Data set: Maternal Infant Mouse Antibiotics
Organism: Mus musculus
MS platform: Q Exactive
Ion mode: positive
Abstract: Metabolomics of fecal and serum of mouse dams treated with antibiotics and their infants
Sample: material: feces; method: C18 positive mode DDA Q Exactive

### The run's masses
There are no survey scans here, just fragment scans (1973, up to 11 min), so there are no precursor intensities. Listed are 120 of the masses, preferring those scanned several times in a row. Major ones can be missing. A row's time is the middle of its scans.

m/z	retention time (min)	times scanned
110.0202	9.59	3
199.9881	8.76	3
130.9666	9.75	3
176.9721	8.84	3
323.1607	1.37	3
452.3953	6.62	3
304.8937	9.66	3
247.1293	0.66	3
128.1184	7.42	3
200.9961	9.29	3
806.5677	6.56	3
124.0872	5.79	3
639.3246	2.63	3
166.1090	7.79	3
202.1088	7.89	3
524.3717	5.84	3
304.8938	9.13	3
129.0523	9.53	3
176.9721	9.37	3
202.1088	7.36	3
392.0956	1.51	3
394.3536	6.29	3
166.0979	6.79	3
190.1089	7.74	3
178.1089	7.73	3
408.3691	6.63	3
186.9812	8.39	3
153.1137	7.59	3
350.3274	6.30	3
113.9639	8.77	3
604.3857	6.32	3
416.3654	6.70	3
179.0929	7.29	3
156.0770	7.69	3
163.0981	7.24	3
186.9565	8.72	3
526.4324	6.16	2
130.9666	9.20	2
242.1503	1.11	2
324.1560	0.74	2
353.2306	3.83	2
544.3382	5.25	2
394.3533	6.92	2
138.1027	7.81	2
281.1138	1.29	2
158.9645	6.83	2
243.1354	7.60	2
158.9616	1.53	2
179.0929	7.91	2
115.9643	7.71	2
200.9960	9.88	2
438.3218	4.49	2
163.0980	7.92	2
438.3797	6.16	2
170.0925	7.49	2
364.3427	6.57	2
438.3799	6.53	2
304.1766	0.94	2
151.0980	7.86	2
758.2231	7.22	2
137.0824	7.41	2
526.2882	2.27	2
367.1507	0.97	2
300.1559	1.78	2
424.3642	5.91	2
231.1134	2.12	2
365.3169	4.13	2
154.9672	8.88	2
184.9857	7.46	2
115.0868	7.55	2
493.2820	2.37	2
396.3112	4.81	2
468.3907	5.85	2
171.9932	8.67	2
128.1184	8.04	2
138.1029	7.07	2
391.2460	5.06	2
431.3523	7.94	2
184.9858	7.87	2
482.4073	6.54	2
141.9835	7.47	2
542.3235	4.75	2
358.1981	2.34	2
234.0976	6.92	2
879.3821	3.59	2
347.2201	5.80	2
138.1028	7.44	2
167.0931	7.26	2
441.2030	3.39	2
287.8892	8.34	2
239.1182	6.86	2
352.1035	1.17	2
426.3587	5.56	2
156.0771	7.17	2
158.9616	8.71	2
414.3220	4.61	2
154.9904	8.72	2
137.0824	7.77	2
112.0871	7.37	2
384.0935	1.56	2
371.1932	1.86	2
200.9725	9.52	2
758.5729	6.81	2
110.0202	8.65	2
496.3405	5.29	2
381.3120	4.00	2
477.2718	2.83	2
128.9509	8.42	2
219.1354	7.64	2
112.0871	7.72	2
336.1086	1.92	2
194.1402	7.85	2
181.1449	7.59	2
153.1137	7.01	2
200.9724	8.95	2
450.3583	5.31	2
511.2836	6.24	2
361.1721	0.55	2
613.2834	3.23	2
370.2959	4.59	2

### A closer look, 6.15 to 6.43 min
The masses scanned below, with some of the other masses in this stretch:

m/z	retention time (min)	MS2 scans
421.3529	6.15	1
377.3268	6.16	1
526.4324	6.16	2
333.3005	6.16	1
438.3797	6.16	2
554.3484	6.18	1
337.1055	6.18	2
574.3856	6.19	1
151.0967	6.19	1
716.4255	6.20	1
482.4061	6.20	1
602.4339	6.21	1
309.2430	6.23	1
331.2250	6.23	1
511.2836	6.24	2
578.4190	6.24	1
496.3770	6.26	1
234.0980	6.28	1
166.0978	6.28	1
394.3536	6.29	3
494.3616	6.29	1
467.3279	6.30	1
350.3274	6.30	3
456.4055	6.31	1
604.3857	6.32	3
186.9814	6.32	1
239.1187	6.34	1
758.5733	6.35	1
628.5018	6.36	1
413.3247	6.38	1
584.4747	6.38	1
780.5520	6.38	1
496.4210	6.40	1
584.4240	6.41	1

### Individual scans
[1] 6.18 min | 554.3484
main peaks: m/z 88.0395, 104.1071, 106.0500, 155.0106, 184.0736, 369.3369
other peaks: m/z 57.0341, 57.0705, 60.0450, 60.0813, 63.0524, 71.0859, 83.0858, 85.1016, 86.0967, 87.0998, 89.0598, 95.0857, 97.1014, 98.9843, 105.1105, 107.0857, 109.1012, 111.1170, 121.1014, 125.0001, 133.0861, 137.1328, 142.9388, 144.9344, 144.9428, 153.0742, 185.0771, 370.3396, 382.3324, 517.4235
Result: A weak lead: LPS 20:0, C26H52NO9P, [M+H]+.

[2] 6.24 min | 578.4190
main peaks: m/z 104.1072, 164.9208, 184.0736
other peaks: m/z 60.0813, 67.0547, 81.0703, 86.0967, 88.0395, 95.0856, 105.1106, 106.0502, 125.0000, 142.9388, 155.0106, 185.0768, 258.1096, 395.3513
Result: Fragments are those of a lysophosphatidylcholine. Mass fits LPC 22:1, C30H60NO7P, as [M+H]+.

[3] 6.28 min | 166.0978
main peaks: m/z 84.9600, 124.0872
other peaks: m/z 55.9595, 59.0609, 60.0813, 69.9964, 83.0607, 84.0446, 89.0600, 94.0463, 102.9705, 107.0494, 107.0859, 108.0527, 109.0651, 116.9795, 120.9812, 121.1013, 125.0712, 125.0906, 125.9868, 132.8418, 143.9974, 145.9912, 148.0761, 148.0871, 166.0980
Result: Ion C8H12N3O+, likely [M+H]+ of C8H11N3O; structure open.

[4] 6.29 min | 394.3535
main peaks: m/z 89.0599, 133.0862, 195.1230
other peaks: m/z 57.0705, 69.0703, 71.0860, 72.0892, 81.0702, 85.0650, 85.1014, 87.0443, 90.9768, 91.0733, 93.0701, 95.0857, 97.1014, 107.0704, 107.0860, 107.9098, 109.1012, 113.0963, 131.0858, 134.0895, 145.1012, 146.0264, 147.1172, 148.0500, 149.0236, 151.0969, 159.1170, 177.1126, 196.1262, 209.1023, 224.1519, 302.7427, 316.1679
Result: Ion C21H48NO5+, likely [M+NH4]+ of C21H44O5; structure open.
Structure candidates for C21H44O5 [M+NH4]+, most likely first: 2-[2-[2-(2-tridecoxyethoxy)ethoxy]ethoxy]ethanol, CCCCCCCCCCCCCOCCOCCOCCOCCO 0.13; 2-[2-[2-(2-tridecan-7-yloxyethoxy)ethoxy]ethoxy]ethanol, CCCCCCC(CCCCCC)OCCOCCOCCOCCO 0.06; CCCCCCCCCCCC(C)OCCOCCOCCOCCO (in silico) 0.04; other 0.77

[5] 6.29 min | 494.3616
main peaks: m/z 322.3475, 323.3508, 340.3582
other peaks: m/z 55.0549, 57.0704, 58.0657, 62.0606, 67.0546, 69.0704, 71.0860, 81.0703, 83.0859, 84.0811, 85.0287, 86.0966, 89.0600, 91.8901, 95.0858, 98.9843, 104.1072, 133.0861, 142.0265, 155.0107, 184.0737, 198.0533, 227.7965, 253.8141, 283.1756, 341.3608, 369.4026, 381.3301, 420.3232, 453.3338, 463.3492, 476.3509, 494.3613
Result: C25H52NO6P, [M+H]+: LPE O-20:1 or an isomer (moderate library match).

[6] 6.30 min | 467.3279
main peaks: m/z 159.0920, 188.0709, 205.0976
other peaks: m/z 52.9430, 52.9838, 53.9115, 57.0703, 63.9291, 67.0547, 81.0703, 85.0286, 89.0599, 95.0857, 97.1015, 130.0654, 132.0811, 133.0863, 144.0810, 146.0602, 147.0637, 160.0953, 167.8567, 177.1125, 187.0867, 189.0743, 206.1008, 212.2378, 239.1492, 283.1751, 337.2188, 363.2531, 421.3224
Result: A weak lead: FA 18:2 amide of tryptophan, C29H42N2O3, [M+H]+.

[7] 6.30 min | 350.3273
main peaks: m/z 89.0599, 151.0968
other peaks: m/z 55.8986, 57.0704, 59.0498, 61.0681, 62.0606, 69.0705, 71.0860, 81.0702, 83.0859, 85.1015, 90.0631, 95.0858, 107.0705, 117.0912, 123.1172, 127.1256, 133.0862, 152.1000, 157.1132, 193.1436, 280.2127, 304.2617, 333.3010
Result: [M+NH4]+ of C19H40O4; a weak lead is 2-[2-(2-tridecoxyethoxy)ethoxy]ethanol, CCCCCCCCCCCCCOCCOCCOCCO or something close to it.

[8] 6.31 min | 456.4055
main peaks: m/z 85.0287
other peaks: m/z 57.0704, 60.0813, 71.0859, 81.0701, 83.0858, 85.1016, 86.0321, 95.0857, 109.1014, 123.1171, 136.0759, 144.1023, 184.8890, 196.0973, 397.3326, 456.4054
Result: Fragments are those of a acylcarnitine. Mass fits CAR 20:0, C27H53NO4, as [M+H]+.

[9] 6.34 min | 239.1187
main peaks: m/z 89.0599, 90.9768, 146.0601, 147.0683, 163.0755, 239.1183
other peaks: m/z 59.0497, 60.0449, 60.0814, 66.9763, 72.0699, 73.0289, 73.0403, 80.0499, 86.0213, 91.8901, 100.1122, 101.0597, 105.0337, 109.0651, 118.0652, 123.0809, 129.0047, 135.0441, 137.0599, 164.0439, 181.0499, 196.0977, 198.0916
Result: Best ion formula, uncertain: C15H15N2O+. The call may need more than this one scan.

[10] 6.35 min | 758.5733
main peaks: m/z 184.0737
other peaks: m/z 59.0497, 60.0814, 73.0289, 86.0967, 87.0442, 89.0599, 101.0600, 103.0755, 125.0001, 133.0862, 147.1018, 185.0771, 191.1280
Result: PC 34:2, C42H80NO8P, [M+H]+; phosphatidylcholine by its class-specific fragments.

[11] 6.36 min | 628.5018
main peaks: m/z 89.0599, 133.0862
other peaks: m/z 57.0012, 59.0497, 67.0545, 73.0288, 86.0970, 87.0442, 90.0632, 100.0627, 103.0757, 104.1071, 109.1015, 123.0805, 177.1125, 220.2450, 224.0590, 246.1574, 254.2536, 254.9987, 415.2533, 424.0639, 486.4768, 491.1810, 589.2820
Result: [M+NH4]+ of C32H66O10; a weak lead is CCCCCCCCCCCCCCOCCOCCOCCOCCOCCOCCOCCOCCOCCO or something close to it. Class: Organooxygen compounds.

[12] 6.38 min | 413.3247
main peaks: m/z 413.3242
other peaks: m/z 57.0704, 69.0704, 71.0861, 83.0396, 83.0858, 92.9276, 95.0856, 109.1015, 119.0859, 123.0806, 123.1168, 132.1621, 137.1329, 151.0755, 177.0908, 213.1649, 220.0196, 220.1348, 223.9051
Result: [M+Na]+ of C22H46O5; a weak lead is 2-[2-[2-(2-tetradecoxyethoxy)ethoxy]ethoxy]ethanol, CCCCCCCCCCCCCCOCCOCCOCCOCCO or something close to it. Another ion of the same compound would help confirm this.

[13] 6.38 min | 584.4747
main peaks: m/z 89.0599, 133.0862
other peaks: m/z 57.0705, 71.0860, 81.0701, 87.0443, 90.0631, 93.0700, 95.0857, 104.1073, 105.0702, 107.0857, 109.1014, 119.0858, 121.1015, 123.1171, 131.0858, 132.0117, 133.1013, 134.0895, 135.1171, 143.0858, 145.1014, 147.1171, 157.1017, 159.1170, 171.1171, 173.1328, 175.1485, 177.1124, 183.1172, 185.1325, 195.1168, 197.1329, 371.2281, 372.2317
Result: [M+NH4]+ of C30H62O9; a weak lead is CCCCCCCCCCCCCCOCCOCCOCCOCCOCCOCCOCCOCCO or something close to it. This scan alone may not settle the call.
Structure candidates for C30H62O9 [M+NH4]+, most likely first: CCCCCCCCCCCCCCOCCOCCOCCOCCOCCOCCOCCOCCO 0.28; other 0.72

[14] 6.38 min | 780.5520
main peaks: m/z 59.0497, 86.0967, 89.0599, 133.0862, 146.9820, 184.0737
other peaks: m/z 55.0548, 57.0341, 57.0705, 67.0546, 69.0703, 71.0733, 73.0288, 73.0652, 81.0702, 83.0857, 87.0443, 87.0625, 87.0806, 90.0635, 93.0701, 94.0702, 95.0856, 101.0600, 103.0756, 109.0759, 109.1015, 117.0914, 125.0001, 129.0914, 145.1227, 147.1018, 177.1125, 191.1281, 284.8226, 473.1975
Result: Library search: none. No formula scored well. Small ions: 133.0862 C6H13O3+, 89.0599 C4H9O2+, 87.0443 C4H7O2+, 86.0967 C5H12N+, 59.0497 C3H7O+. Often a marker: 133.0862 (polyethylene glycol unit), 89.0599 (polyethylene glycol unit); isomers are possible.

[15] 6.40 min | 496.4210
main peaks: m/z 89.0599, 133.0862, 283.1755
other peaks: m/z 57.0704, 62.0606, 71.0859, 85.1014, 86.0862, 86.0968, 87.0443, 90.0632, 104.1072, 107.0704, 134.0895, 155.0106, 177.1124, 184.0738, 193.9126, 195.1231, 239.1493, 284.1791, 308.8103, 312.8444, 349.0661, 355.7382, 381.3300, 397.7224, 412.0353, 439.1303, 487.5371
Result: Ion C26H58NO7+, likely [M+NH4]+ of C26H54O7; structure open.

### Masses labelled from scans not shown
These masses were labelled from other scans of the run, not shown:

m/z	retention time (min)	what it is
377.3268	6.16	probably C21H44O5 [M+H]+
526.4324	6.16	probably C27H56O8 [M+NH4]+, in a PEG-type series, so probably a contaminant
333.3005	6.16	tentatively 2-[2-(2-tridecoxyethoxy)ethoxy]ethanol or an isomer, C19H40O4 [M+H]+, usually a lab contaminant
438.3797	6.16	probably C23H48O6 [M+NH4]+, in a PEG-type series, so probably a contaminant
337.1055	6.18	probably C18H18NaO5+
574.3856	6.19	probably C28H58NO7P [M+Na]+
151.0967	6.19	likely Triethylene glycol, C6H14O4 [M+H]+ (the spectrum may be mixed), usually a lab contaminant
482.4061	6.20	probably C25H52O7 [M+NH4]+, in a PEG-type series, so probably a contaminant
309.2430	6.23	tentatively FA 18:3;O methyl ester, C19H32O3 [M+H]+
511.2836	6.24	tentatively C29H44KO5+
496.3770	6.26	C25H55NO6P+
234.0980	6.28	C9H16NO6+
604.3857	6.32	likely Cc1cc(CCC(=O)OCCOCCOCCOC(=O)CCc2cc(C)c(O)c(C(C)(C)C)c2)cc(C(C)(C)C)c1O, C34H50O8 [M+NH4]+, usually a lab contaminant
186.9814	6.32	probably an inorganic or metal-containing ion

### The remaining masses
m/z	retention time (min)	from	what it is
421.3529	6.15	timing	probably [M+H]+ of the molecule that gives 438.3797 (C23H48O6), in a PEG-type series, so probably a contaminant
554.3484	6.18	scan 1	tentatively LPS 20:0, C26H52NO9P [M+H]+
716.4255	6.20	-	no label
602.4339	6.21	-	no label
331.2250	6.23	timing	probably [M+Na]+ of the molecule that gives 309.2430 (tentatively FA 18:3;O methyl ester)
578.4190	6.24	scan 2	LPC 22:1, C30H60NO7P [M+H]+
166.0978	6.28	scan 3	probably C8H11N3O [M+H]+
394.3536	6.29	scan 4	probably C21H44O5 [M+NH4]+, in a PEG-type series, so probably a contaminant
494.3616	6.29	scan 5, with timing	tentatively LPE O-20:1 or an isomer, C25H52NO6P [M+H]+, though it may just be [M+K]+ of the molecule that gives 456.4055 (CAR 20:0)
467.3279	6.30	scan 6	tentatively FA 18:2 amide of tryptophan, C29H42N2O3 [M+H]+
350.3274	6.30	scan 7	tentatively 2-[2-(2-tridecoxyethoxy)ethoxy]ethanol or an isomer, C19H40O4 [M+NH4]+, usually a lab contaminant
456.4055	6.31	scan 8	CAR 20:0, C27H53NO4 [M+H]+
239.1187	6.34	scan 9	tentatively C15H15N2O+
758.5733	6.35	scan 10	PC 34:2, C42H80NO8P [M+H]+
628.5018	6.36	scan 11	tentatively CCCCCCCCCCCCCCOCCOCCOCCOCCOCCOCCOCCOCCOCCO or an isomer, C32H66O10 [M+NH4]+, usually a lab contaminant
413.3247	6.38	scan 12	tentatively 2-[2-[2-(2-tetradecoxyethoxy)ethoxy]ethoxy]ethanol or an isomer, C22H46O5 [M+Na]+, usually a lab contaminant
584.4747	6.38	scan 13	tentatively CCCCCCCCCCCCCCOCCOCCOCCOCCOCCOCCOCCOCCO or an isomer, C30H62O9 [M+NH4]+, usually a lab contaminant
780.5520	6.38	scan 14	no label
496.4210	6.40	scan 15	probably C26H54O7 [M+NH4]+
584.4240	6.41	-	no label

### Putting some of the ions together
- At 6.16 min, 2 masses probably come from one molecule, C23H48O6, in a PEG-type series, so probably a contaminant: 438.3797 [M+NH4]+ and 421.3529 [M+H]+.
- At 6.23 min, 2 masses probably come from one molecule, tentatively FA 18:3;O methyl ester (C19H32O3): 309.2430 [M+H]+ and 331.2250 [M+Na]+.